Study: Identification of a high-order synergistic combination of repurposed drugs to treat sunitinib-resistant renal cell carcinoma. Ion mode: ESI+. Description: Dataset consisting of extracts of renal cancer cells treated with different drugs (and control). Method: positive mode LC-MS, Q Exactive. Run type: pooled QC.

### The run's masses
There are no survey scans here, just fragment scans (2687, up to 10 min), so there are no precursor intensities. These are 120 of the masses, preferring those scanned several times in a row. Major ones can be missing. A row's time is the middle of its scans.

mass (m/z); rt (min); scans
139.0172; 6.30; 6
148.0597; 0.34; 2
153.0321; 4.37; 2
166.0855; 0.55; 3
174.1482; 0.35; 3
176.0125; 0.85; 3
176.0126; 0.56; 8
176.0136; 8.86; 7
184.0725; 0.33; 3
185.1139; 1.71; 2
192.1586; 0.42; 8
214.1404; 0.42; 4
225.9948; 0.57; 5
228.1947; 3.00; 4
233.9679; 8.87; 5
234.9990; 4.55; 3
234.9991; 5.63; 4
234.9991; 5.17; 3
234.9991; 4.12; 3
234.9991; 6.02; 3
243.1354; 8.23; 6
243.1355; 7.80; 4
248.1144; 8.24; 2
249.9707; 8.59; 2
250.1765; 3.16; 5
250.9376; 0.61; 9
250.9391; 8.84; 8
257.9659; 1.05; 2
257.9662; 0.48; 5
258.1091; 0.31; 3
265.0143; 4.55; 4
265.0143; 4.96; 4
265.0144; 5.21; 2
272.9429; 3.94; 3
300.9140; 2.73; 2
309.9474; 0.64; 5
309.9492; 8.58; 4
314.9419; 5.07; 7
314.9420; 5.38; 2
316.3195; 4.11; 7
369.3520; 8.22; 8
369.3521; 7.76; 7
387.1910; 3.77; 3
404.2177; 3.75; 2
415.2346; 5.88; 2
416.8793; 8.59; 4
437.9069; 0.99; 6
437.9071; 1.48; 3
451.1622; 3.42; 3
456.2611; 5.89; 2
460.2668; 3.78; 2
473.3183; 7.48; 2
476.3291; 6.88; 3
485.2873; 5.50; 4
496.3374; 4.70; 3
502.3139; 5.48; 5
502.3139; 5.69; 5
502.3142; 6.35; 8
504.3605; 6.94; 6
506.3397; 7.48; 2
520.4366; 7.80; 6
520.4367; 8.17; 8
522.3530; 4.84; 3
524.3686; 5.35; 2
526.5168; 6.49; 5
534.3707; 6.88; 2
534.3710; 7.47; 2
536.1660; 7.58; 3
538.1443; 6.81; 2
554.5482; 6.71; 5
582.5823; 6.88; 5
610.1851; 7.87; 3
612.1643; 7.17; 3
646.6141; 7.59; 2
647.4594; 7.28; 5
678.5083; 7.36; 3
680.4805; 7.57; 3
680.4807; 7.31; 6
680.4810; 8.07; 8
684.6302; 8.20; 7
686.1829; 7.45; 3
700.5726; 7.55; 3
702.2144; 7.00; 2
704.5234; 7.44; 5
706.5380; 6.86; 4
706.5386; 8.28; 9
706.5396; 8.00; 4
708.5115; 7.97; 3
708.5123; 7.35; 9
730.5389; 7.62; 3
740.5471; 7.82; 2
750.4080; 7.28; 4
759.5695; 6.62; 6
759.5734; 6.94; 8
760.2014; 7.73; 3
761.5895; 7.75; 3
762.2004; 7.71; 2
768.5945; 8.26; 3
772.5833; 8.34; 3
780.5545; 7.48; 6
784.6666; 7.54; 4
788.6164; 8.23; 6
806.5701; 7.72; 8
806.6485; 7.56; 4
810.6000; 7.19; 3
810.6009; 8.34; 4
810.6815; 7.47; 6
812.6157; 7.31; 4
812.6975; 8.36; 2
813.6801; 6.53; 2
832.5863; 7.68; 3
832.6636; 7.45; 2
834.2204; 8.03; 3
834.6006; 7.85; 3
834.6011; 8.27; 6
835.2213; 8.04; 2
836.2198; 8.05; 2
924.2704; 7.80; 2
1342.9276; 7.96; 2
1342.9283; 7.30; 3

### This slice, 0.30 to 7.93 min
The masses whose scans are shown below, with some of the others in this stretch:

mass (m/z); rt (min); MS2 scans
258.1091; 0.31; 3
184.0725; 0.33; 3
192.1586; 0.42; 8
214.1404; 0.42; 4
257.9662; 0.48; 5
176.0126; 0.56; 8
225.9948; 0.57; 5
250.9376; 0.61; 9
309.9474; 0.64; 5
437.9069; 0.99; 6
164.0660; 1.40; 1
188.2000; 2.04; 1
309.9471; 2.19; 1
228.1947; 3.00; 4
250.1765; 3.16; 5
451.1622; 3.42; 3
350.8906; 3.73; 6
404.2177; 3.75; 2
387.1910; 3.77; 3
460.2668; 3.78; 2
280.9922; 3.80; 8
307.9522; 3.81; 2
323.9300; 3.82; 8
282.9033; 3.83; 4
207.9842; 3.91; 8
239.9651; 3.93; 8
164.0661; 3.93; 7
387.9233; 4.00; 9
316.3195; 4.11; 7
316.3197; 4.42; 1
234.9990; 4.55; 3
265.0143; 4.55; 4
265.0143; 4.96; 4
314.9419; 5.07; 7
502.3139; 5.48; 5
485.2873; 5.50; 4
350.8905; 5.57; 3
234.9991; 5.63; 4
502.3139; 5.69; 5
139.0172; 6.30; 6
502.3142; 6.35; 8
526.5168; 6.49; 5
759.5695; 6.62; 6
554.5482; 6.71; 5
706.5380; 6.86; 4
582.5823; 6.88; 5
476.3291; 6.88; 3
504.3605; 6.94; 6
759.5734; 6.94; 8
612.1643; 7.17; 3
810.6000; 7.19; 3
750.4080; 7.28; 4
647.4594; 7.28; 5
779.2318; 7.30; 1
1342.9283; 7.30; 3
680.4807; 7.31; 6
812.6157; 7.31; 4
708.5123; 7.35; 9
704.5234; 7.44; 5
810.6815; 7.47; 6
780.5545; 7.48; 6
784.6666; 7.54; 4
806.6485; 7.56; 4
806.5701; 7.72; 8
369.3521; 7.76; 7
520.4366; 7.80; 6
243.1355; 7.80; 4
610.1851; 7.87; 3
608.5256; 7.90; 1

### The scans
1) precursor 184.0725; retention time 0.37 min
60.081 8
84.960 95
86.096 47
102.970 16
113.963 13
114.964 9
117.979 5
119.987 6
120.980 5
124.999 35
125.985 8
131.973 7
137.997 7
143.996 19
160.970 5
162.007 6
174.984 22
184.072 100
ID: Tentative composition C5H15NO4P+. Possibly formed in the source.

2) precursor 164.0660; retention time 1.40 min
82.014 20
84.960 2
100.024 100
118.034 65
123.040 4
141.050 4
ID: Reads as magnesium adduct ion (MgC6H10N3O+). Estimated probability 0.56.

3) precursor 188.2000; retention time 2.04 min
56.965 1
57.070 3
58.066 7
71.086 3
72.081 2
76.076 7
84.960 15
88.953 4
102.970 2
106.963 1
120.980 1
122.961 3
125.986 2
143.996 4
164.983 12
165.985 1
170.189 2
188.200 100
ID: C11H26NO+; most likely C11H25NO as [M+H]+. No structure assigned.

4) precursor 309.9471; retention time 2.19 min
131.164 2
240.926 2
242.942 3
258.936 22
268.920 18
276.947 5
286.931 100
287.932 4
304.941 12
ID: Reads as inorganic or metal-containing ion. Estimated probability 0.80.

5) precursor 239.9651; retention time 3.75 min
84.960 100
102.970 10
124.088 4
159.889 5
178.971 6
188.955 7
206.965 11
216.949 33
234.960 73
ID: Reads as inorganic or metal-containing ion. Estimated probability 0.80.

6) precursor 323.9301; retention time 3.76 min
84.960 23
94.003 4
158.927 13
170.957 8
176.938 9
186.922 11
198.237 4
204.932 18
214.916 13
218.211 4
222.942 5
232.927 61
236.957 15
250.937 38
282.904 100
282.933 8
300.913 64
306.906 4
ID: Reads as inorganic or metal-containing ion. Estimated probability 0.80.

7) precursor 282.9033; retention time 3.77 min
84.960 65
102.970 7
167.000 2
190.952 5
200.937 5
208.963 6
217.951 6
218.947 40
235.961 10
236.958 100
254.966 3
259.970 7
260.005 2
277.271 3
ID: Reads as inorganic or metal-containing ion. Estimated probability 0.80.

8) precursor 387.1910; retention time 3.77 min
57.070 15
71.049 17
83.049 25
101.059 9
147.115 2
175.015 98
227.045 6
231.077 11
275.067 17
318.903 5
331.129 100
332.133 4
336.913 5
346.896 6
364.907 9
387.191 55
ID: Tentative composition C21H27N2O5+. Estimated probability 0.75.
Peak formulas, by exact mass: m/z 57.070 C4H9+; m/z 71.049 C4H7O+; m/z 83.049 C5H7O+; m/z 101.059 C5H9O2+; m/z 227.045 C12H7N2O3+; m/z 231.077 C12H11N2O3+; m/z 275.067 C13H11N2O5+; m/z 331.129 C17H19N2O5+ (loss of C4H8); m/z 387.191 C21H27N2O5+ (precursor)

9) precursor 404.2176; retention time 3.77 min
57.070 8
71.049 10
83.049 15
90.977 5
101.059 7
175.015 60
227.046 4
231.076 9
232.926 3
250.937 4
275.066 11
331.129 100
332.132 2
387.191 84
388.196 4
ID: Reads as metal adduct ion. Estimated probability 0.57.

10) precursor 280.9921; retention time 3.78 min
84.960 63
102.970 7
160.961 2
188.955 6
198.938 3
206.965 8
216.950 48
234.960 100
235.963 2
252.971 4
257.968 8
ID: Reads as inorganic or metal-containing ion. Estimated probability 0.80.

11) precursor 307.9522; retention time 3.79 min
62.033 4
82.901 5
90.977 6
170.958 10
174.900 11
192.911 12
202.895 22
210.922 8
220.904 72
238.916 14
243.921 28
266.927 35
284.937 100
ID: Reads as inorganic or metal-containing ion. Estimated probability 0.80.

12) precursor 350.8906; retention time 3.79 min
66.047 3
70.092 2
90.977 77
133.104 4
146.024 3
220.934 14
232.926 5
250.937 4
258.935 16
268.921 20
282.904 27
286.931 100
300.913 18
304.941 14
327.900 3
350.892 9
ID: Reads as inorganic or metal-containing ion. Estimated probability 0.80.

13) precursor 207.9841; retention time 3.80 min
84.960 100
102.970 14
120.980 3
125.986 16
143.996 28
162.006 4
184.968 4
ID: Reads as inorganic or metal-containing ion. Estimated probability 0.80.

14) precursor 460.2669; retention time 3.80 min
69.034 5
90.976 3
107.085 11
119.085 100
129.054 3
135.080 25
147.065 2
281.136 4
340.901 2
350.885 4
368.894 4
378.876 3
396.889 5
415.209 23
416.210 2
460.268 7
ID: Losses from the precursor: C2H7N to 415.209. Formula candidates: C26H38NO6+, score 0.18. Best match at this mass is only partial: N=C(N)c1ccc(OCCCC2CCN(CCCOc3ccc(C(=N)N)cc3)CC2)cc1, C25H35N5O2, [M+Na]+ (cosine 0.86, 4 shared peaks).

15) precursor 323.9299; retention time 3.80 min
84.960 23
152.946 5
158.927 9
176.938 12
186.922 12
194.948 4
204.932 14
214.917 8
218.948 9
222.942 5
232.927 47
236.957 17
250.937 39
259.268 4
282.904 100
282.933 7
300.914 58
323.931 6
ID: Reads as inorganic or metal-containing ion. Estimated probability 0.80.

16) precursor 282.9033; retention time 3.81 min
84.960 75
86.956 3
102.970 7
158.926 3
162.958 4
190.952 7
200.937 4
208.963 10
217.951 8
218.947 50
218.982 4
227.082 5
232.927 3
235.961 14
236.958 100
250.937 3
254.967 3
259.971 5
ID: Reads as inorganic or metal-containing ion. Estimated probability 0.80.

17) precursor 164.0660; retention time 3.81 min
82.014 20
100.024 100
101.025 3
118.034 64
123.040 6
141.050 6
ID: Reads as magnesium adduct ion (MgC6H10N3O+). Estimated probability 0.56.

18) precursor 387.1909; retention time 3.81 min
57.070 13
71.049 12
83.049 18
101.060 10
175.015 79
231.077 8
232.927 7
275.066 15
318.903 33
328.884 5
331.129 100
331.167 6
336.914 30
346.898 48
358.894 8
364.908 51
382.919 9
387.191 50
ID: Tentative composition C21H27N2O5+. A better scan would help confirm this. Estimated probability 0.74.
Peak formulas, by exact mass: m/z 57.070 C4H9+; m/z 71.049 C4H7O+; m/z 83.049 C5H7O+; m/z 101.060 C5H9O2+; m/z 231.077 C12H11N2O3+; m/z 275.066 C13H11N2O5+; m/z 331.129 C17H19N2O5+ (loss of C4H8); m/z 331.167 C18H23N2O4+ (loss of C3H4O); m/z 387.191 C21H27N2O5+ (precursor)

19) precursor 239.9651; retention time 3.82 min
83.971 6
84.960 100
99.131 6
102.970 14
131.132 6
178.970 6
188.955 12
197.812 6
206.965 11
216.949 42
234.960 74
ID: Reads as inorganic or metal-containing ion. Estimated probability 0.80.

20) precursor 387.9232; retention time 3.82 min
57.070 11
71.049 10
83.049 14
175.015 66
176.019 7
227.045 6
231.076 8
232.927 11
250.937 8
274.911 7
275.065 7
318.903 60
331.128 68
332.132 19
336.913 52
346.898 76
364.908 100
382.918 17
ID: Reads as inorganic or metal-containing ion. Estimated probability 0.80.

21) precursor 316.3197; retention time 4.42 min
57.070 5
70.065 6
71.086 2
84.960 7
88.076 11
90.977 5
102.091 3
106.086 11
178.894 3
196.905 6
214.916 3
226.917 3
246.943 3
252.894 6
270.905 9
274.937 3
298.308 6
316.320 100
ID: The ion is C19H42NO2+.

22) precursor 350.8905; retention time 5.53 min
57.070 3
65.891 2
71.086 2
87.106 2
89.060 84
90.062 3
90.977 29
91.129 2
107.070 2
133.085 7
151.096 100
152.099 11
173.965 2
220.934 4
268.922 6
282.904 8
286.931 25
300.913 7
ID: Reads as inorganic or metal-containing ion. A better scan would help confirm this. Estimated probability 0.57.

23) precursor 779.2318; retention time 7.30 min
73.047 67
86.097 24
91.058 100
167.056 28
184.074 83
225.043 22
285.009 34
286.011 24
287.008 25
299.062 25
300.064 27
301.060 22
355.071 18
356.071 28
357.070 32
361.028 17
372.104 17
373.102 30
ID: Small ions: 86.097 C5H12N+. No formula scored well. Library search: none.

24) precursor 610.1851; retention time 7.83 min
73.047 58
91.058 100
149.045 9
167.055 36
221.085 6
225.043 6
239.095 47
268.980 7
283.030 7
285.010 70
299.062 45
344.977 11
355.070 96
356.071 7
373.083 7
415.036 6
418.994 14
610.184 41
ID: Reads as siloxane background ion. Estimated probability 0.95.

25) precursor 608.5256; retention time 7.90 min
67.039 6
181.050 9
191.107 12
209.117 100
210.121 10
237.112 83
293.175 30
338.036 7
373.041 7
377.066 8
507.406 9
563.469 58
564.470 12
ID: Tentative composition C37H70NO5+. Estimated probability 0.59.
Peak formulas, by exact mass: m/z 181.050 C9H9O4+; m/z 191.107 C12H15O2+; m/z 209.117 C12H17O3+; m/z 237.112 C13H17O4+; m/z 293.175 C17H25O4+; m/z 507.406 C31H55O5+; m/z 563.469 C35H63O5+ (loss of C2H7N)

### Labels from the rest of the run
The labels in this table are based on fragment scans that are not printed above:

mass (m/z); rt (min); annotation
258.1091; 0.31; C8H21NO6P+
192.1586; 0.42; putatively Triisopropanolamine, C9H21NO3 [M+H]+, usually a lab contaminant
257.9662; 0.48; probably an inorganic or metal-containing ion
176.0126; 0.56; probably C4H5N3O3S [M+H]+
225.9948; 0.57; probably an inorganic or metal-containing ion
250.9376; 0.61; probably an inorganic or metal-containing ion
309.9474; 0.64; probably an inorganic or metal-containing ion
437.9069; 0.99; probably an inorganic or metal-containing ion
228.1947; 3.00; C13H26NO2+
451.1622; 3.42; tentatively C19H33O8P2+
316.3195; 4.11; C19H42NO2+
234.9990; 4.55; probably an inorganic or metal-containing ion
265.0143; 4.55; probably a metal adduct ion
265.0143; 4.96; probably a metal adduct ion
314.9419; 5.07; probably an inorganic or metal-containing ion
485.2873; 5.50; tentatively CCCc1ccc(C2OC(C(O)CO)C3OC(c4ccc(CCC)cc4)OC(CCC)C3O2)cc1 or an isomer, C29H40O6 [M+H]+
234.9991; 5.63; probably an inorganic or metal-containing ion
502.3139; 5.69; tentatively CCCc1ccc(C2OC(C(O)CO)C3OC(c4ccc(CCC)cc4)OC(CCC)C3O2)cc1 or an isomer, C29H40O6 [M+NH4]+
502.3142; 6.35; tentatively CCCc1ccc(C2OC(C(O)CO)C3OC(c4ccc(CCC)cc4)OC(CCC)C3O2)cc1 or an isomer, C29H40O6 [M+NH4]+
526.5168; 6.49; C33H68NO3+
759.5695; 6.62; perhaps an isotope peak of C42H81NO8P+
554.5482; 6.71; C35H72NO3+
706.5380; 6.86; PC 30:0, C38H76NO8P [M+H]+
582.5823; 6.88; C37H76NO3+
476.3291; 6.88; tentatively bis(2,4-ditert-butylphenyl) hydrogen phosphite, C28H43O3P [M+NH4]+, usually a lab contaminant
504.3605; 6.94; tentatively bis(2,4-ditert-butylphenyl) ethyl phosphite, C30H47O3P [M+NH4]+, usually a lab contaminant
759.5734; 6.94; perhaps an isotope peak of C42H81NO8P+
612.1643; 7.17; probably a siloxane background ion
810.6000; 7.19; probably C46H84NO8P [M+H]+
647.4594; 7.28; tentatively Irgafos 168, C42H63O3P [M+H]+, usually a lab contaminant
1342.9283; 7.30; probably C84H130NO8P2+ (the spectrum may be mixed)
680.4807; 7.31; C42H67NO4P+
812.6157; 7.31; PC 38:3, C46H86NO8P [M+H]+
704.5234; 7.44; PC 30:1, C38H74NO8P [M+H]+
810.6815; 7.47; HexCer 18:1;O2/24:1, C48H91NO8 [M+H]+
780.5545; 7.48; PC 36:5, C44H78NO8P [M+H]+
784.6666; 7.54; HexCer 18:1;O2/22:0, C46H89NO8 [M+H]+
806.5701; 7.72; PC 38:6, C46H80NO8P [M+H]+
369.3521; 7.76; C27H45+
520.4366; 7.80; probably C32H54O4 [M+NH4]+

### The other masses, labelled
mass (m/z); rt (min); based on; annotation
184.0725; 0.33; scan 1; tentatively C5H15NO4P+
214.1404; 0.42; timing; probably [M+Na]+ of the molecule that gives 192.1586 (putatively Triisopropanolamine), usually a lab contaminant
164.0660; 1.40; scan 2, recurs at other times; probably a magnesium adduct ion (perhaps background, or a peak's tail)
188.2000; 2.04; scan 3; probably C11H25NO [M+H]+
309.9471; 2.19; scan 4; probably an inorganic or metal-containing ion
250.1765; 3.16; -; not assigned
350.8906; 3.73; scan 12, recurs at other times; probably an inorganic or metal-containing ion (perhaps background, or a peak's tail)
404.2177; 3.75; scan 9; probably a metal adduct ion
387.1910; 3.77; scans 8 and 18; tentatively C21H27N2O5+
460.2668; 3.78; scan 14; not assigned
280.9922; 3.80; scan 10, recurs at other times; probably an inorganic or metal-containing ion (perhaps background, or a peak's tail)
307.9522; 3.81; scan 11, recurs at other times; probably an inorganic or metal-containing ion (perhaps background, or a peak's tail)
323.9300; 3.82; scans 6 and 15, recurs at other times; probably an inorganic or metal-containing ion (perhaps background, or a peak's tail)
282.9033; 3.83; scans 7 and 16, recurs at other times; probably an inorganic or metal-containing ion (perhaps background, or a peak's tail)
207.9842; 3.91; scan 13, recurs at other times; probably an inorganic or metal-containing ion (perhaps background, or a peak's tail)
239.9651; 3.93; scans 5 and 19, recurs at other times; probably an inorganic or metal-containing ion (perhaps background, or a peak's tail)
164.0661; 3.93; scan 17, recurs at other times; probably a magnesium adduct ion (perhaps background, or a peak's tail)
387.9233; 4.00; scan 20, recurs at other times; probably an inorganic or metal-containing ion (perhaps background, or a peak's tail)
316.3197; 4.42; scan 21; probably C19H42NO2+
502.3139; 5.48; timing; probably [M+NH4]+ of the molecule that gives 485.2873 (C29H40O6)
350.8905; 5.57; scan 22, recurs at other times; probably an inorganic or metal-containing ion (perhaps background, or a peak's tail)
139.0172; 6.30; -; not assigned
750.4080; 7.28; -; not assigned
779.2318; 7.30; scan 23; not assigned
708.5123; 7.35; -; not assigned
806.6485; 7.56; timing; probably [M+Na]+ of the molecule that gives 784.6666 (HexCer 18:1;O2/22:0)
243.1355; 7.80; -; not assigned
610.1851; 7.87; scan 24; probably a siloxane background ion
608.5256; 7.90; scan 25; tentatively C37H70NO5+

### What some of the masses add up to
- At 0.42 min, 2 masses probably come from one molecule, putatively Triisopropanolamine (C9H21NO3), usually a lab contaminant: 192.1586 [M+H]+ and 214.1404 [M+Na]+.
- At 5.50 min, 2 masses probably come from one molecule, tentatively CCCc1ccc(C2OC(C(O)CO)C3OC(c4ccc(CCC)cc4)OC(CCC)C3O2)cc1 or an isomer (C29H40O6): 485.2873 [M+H]+ and 502.3139 [M+NH4]+.
- At 7.54 min, 2 masses probably come from one molecule, HexCer 18:1;O2/22:0 (C46H89NO8): 784.6666 [M+H]+ and 806.6485 [M+Na]+.